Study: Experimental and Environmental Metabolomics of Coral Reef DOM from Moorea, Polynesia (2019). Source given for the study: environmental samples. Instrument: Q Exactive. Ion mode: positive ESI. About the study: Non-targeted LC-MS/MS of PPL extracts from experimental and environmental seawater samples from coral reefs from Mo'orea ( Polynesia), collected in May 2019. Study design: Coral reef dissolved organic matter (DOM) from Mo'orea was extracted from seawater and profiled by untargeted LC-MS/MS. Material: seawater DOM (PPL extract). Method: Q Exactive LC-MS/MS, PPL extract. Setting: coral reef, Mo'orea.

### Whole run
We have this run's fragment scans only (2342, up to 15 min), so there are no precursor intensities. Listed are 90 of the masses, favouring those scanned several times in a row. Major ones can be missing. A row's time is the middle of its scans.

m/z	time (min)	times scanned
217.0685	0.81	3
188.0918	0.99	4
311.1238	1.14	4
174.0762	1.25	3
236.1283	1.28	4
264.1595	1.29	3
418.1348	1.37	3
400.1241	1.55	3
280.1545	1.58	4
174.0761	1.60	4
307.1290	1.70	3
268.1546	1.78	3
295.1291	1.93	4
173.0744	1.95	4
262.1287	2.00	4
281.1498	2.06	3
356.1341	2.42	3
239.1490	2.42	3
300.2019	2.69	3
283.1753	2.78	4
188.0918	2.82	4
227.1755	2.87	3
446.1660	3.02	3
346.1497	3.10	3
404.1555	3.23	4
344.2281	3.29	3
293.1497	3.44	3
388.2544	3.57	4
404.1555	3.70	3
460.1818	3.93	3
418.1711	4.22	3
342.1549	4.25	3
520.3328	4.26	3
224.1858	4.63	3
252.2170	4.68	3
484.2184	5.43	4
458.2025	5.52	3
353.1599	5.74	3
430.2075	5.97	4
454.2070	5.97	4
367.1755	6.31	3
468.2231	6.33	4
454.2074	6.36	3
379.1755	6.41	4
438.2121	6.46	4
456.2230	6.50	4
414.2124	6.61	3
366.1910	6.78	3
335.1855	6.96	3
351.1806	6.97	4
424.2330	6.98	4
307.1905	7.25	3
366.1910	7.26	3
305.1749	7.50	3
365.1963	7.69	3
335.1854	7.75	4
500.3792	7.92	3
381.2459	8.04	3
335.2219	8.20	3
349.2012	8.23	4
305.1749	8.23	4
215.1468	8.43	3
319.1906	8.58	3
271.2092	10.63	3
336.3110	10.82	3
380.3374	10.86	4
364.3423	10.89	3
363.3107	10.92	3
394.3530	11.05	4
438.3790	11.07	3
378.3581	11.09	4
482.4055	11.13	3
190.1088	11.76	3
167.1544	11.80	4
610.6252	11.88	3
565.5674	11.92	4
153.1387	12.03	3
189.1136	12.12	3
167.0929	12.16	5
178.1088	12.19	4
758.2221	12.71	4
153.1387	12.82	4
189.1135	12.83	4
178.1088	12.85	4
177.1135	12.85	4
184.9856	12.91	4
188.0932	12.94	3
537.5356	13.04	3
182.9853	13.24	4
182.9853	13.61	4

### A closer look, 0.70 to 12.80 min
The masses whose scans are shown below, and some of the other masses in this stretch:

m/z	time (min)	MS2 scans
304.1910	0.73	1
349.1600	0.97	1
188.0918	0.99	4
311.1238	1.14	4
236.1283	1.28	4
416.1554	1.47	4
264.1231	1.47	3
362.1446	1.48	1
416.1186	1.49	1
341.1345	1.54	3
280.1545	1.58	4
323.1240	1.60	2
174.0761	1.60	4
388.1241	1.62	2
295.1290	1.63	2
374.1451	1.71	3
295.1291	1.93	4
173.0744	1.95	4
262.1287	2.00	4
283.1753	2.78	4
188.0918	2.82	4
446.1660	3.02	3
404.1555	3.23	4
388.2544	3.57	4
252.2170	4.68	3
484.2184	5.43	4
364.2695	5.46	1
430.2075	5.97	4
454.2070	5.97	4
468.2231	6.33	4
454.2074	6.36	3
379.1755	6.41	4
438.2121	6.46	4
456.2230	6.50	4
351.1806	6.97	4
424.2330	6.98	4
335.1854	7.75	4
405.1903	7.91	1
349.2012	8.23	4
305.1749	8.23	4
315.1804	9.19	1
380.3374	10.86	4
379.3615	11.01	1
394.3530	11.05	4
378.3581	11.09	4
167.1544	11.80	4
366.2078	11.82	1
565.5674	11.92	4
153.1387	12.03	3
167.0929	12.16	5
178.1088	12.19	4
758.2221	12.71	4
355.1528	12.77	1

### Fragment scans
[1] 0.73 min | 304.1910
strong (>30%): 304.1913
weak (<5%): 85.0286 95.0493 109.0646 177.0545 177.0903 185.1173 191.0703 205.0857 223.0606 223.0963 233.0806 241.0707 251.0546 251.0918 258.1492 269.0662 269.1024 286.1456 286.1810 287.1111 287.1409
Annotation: Ion formula probably C18H26NO3+.
Peaks: 85.0286 C4H5O2+; 95.0493 C6H7O+; 109.0646 C7H9O+; 177.0545 C10H9O3+; 177.0903 C11H13O2+; 185.1173 C10H17O3+; 191.0703 C11H11O3+; 205.0857 C12H13O3+ (loss of C6H13N); 258.1492 C16H20NO2+ (loss of C2H6O); 286.1810 C18H24NO2+ (loss of H2O); 304.1913 C18H26NO3+ (precursor)

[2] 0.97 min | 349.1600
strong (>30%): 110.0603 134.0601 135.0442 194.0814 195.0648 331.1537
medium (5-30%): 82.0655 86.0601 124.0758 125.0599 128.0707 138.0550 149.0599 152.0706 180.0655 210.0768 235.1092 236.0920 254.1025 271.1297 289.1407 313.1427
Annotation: C14H25N2O8+; most likely C14H24N2O8 as [M+H]+. No structure assigned.
Peaks: 82.0655 C5H8N+; 86.0601 C4H8NO+; 110.0603 C6H8NO+; 124.0758 C7H10NO+; 125.0599 C7H9O2+; 128.0707 C6H10NO2+; 134.0601 C8H8NO+; 135.0442 C8H7O2+; 138.0550 C7H8NO2+; 149.0599 C9H9O2+; 152.0706 C8H10NO2+; 180.0655 C9H10NO3+; 236.0920 C12H14NO4+; 254.1025 C12H16NO5+; 271.1297 C12H19N2O5+ (loss of C2H6O3); 289.1407 C12H21N2O6+ (loss of C2H4O2)

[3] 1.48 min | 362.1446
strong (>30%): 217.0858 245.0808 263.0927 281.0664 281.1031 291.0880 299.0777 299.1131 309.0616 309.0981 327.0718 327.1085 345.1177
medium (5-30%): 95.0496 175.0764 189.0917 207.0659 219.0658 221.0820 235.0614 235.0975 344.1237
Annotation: Ion formula probably C15H24NO9+. This ion alone may not settle the call.
Peaks: 95.0496 C6H7O+; 175.0764 C11H11O2+; 189.0917 C12H13O2+; 217.0858 C13H13O3+; 219.0658 C12H11O4+; 221.0820 C12H13O4+; 235.0975 C13H15O4+; 245.0808 C14H13O4+; 281.0664 C13H13O7+; 281.1031 C14H17O6+; 299.1131 C14H19O7+ (loss of CH5NO2); 309.0981 C15H17O7+ (loss of 2 H2O + NH3); 327.1085 C15H19O8+ (loss of H2O + NH3); 345.1177 C15H21O9+ (loss of NH3)

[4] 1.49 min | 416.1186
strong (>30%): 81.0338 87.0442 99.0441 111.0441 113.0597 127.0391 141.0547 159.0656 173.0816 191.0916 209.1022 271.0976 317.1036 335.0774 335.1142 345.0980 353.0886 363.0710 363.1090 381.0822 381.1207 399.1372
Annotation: C17H22NO11+; most likely C17H18O11 as [M+NH4]+. No structure assigned.
Peaks: 81.0338 C5H5O+; 87.0442 C4H7O2+; 99.0441 C5H7O2+; 111.0441 C6H7O2+; 113.0597 C6H9O2+; 127.0391 C6H7O3+; 141.0547 C7H9O3+; 159.0656 C7H11O4+; 173.0816 C8H13O4+; 191.0916 C8H15O5+; 209.1022 C8H17O6+; 271.0976 C16H15O4+; 335.0774 C16H15O8+; 363.0710 C17H15O9+ (loss of 2 H2O + NH3); 381.0822 C17H17O10+ (loss of H2O + NH3)

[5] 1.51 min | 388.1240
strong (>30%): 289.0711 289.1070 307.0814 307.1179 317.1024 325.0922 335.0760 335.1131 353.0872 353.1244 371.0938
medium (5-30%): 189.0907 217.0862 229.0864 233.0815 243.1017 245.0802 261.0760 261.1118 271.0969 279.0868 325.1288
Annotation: C16H22NO10+; most likely C16H18O10 as [M+NH4]+. No structure assigned.
Peaks: 189.0907 C12H13O2+; 217.0862 C13H13O3+; 229.0864 C14H13O3+; 233.0815 C13H13O4+; 243.1017 C15H15O3+; 245.0802 C14H13O4+; 261.0760 C14H13O5+; 261.1118 C15H17O4+; 279.0868 C14H15O6+; 289.0711 C15H13O6+; 307.0814 C15H15O7+; 325.0922 C15H17O8+ (loss of CH5NO2); 335.0760 C16H15O8+ (loss of 2 H2O + NH3); 353.0872 C16H17O9+ (loss of H2O + NH3)

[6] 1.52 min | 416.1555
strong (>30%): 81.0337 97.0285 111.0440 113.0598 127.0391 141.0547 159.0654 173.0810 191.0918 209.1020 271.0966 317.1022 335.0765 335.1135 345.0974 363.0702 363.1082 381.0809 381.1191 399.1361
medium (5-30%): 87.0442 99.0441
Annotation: C18H26NO10+; most likely C18H22O10 as [M+NH4]+. No structure assigned.
Peaks: 81.0337 C5H5O+; 87.0442 C4H7O2+; 97.0285 C5H5O2+; 99.0441 C5H7O2+; 111.0440 C6H7O2+; 113.0598 C6H9O2+; 127.0391 C6H7O3+; 141.0547 C7H9O3+; 159.0654 C7H11O4+; 173.0810 C8H13O4+; 191.0918 C8H15O5+; 209.1020 C8H17O6+; 271.0966 C16H15O4+; 317.1022 C17H17O6+; 335.0765 C16H15O8+; 335.1135 C17H19O7+; 345.0974 C18H17O7+; 363.1082 C18H19O8+ (loss of 2 H2O + NH3); 381.1191 C18H21O9+ (loss of H2O + NH3)

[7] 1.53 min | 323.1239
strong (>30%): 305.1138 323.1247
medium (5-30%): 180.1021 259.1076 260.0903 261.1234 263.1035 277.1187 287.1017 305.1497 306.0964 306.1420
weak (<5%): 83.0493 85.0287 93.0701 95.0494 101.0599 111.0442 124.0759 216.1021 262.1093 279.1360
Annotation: The ion is C15H19N2O6+.
Peaks: 83.0493 C5H7O+; 85.0287 C4H5O2+; 93.0701 C7H9+; 95.0494 C6H7O+; 101.0599 C5H9O2+; 111.0442 C6H7O2+; 124.0759 C7H10NO+; 180.1021 C10H14NO2+; 216.1021 C13H14NO2+; 259.1076 C14H15N2O3+ (loss of CH2O2 + H2O); 261.1234 C14H17N2O3+ (loss of CH2O3); 263.1035 C13H15N2O4+ (loss of C2H4O2); 277.1187 C14H17N2O4+ (loss of CH2O2); 305.1138 C15H17N2O5+ (loss of H2O); 323.1247 C15H19N2O6+ (precursor)

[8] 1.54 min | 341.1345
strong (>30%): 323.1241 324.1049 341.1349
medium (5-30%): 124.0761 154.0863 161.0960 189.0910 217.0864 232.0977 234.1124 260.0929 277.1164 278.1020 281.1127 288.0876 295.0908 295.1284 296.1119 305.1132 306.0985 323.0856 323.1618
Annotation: The ion is C15H21N2O7+.
Peaks: 124.0761 C7H10NO+; 154.0863 C8H12NO2+; 161.0960 C11H13O+; 189.0910 C12H13O2+; 217.0864 C13H13O3+; 232.0977 C13H14NO3+; 234.1124 C13H16NO3+; 260.0929 C14H14NO4+; 278.1020 C14H16NO5+ (loss of CH5NO2); 281.1127 C13H17N2O5+ (loss of C2H4O2); 288.0876 C15H14NO5+ (loss of 2 H2O + NH3); 295.1284 C14H19N2O5+ (loss of CH2O2); 305.1132 C15H17N2O5+ (loss of 2 H2O); 306.0985 C15H16NO6+ (loss of H2O + NH3); 323.1241 C15H19N2O6+ (loss of H2O); 341.1349 C15H21N2O7+ (precursor)

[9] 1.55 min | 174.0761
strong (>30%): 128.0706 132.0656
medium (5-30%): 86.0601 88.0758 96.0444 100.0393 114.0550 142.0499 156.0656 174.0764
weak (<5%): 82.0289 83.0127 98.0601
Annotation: C7H12NO4+; most likely C7H11NO4 as [M+H]+. No structure assigned.
Peaks: 86.0601 C4H8NO+ (loss of C3H4O3); 88.0758 C4H10NO+ (loss of C3H2O3); 96.0444 C5H6NO+ (loss of C2H6O3); 100.0393 C4H6NO2+ (loss of C3H6O2); 114.0550 C5H8NO2+ (loss of C2H4O2); 128.0706 C6H10NO2+ (loss of CH2O2); 132.0656 C5H10NO3+ (loss of C2H2O); 142.0499 C6H8NO3+ (loss of CH4O); 156.0656 C7H10NO3+ (loss of H2O); 174.0764 C7H12NO4+ (precursor)

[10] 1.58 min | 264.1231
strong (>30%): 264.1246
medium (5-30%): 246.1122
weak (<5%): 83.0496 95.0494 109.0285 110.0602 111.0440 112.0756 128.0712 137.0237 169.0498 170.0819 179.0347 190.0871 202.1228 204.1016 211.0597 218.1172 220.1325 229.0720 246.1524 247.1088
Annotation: The ion is C14H18NO4+.
Peaks: 83.0496 C5H7O+; 95.0494 C6H7O+; 109.0285 C6H5O2+; 110.0602 C6H8NO+; 111.0440 C6H7O2+; 112.0756 C6H10NO+; 128.0712 C6H10NO2+; 137.0237 C7H5O3+; 169.0498 C8H9O4+ (loss of C6H9N); 170.0819 C8H12NO3+ (loss of C6H6O); 179.0347 C9H7O4+ (loss of C5H11N); 190.0871 C11H12NO2+ (loss of C3H6O2); 202.1228 C13H16NO+ (loss of CH2O3); 204.1016 C12H14NO2+ (loss of C2H4O2); 218.1172 C13H16NO2+ (loss of CH2O2); 220.1325 C13H18NO2+ (loss of CO2); 246.1122 C14H16NO3+ (loss of H2O); 264.1246 C14H18NO4+ (precursor)

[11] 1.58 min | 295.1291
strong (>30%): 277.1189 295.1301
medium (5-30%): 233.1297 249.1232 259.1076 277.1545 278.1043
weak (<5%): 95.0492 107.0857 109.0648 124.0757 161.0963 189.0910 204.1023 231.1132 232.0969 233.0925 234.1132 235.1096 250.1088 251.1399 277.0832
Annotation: The ion is C14H19N2O5+.
Peaks: 95.0492 C6H7O+; 107.0857 C8H11+; 109.0648 C7H9O+; 124.0757 C7H10NO+; 161.0963 C11H13O+; 189.0910 C12H13O2+; 204.1023 C12H14NO2+ (loss of C2H5NO3); 231.1132 C13H15N2O2+ (loss of CH2O2 + H2O); 232.0969 C13H14NO3+ (loss of CH5NO2); 233.0925 C12H13N2O3+ (loss of C2H6O2); 233.1297 C13H17N2O2+ (loss of CH2O3); 234.1132 C13H16NO3+ (loss of CH3NO2); 249.1232 C13H17N2O3+ (loss of CH2O2); 251.1399 C13H19N2O3+ (loss of CO2); 259.1076 C14H15N2O3+ (loss of 2 H2O); 277.1189 C14H17N2O4+ (loss of H2O); 295.1301 C14H19N2O5+ (precursor)

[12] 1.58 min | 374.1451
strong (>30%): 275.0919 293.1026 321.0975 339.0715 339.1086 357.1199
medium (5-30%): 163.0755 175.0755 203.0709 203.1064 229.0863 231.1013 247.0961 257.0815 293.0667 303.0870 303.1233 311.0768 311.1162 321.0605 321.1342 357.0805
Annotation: C16H24NO9+; most likely C16H20O9 as [M+NH4]+. No structure assigned.
Peaks: 163.0755 C10H11O2+; 175.0755 C11H11O2+; 203.0709 C12H11O3+; 203.1064 C13H15O2+; 229.0863 C14H13O3+; 231.1013 C14H15O3+; 247.0961 C14H15O4+; 257.0815 C15H13O4+; 275.0919 C15H15O5+; 293.0667 C14H13O7+; 293.1026 C15H17O6+; 303.0870 C16H15O6+; 311.0768 C14H15O8+; 321.0975 C16H17O7+ (loss of 2 H2O + NH3); 339.1086 C16H19O8+ (loss of H2O + NH3)

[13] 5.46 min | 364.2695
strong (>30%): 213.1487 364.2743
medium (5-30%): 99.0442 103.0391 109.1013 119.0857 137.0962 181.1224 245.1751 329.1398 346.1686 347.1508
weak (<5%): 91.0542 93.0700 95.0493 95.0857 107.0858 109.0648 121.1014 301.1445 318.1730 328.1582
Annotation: The ion is C18H38NO6+. A better scan would help confirm this. Much of the strong signal is not assigned to this ion.

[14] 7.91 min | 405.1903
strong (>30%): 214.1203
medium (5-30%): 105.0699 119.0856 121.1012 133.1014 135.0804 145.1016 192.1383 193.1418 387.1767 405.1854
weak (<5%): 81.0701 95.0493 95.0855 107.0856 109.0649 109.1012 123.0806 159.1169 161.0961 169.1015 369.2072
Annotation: Ion formula probably C22H29O7+.
Peaks: 81.0701 C6H9+; 95.0493 C6H7O+; 95.0855 C7H11+; 105.0699 C8H9+; 107.0856 C8H11+; 109.0649 C7H9O+; 109.1012 C8H13+; 119.0856 C9H11+; 121.1012 C9H13+; 123.0806 C8H11O+; 133.1014 C10H13+; 135.0804 C9H11O+; 145.1016 C11H13+; 161.0961 C11H13O+; 169.1015 C13H13+

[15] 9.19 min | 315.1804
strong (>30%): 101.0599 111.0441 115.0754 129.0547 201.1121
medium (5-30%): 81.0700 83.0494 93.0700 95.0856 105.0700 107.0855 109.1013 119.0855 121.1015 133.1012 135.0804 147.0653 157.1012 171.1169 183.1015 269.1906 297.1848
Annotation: Ion formula probably C16H27O6+.
Peaks: 81.0700 C6H9+; 83.0494 C5H7O+; 93.0700 C7H9+; 95.0856 C7H11+; 101.0599 C5H9O2+; 105.0700 C8H9+; 107.0855 C8H11+; 109.1013 C8H13+; 111.0441 C6H7O2+; 115.0754 C6H11O2+; 119.0855 C9H11+; 121.1015 C9H13+; 129.0547 C6H9O3+; 133.1012 C10H13+; 135.0804 C9H11O+; 147.0653 C6H11O4+; 157.1012 C12H13+; 171.1169 C13H15+; 183.1015 C10H15O3+; 201.1121 C10H17O4+

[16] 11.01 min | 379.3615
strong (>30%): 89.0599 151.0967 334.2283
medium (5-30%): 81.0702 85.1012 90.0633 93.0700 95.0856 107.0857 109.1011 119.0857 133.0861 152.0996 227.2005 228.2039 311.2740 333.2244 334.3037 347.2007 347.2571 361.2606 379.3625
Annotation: Ion formula probably C21H48NO4+. What was isolated is the M+1 isotope of that ion.

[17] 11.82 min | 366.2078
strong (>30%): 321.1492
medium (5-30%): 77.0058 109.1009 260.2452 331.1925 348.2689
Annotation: Losses from the precursor: C2H7N to 321.1492. Low-mass fragments fit 109.1009 C8H13+.

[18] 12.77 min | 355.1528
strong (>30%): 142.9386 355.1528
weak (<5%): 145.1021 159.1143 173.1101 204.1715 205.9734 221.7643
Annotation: Ion formula probably C21H23O5+. May be an in-source fragment.

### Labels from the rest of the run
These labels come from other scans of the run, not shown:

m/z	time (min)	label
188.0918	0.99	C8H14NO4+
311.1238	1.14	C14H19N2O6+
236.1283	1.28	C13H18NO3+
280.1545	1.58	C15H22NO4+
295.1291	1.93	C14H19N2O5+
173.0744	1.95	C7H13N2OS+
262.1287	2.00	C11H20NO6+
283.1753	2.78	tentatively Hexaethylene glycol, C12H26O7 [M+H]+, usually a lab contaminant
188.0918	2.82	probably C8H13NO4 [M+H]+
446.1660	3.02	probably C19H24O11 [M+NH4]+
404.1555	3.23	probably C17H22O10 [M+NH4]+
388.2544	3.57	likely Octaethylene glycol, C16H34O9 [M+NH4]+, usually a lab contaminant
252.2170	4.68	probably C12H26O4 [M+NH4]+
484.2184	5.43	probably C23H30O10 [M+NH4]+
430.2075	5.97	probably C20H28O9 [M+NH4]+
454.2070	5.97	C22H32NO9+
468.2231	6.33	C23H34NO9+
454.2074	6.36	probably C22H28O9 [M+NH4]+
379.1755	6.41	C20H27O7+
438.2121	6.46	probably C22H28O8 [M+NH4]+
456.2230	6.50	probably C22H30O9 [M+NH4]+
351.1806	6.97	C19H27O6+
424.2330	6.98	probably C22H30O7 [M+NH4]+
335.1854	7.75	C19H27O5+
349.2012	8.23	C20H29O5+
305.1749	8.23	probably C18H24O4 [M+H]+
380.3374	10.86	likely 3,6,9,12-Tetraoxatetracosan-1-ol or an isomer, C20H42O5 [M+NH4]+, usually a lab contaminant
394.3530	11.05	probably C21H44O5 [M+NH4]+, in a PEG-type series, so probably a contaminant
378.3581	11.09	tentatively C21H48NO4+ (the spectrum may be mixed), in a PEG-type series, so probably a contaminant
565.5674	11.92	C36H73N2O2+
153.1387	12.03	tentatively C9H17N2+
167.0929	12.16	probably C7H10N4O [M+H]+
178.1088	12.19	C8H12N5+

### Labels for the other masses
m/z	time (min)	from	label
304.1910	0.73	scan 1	tentatively C18H26NO3+
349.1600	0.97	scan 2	probably C14H24N2O8 [M+H]+
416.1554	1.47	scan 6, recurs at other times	probably C18H22O10 [M+NH4]+ (perhaps background, or a peak's tail)
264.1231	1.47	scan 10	C14H18NO4+
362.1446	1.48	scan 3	tentatively C15H24NO9+
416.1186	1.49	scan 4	probably C17H18O11 [M+NH4]+
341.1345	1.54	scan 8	C15H21N2O7+
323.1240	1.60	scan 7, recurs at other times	C15H19N2O6+ (perhaps background, or a peak's tail)
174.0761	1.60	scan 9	probably C7H11NO4 [M+H]+
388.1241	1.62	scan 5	probably C16H18O10 [M+NH4]+
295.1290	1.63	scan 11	C14H19N2O5+
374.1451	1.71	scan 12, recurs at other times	probably C16H20O9 [M+NH4]+ (perhaps background, or a peak's tail)
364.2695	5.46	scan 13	probably C18H38NO6+ (the spectrum may be mixed)
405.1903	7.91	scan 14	tentatively C22H29O7+
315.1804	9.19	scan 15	tentatively C16H27O6+
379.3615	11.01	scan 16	perhaps an isotope peak of C21H48NO4+
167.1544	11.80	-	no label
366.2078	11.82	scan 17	no label
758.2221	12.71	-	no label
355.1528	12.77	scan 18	tentatively C21H23O5+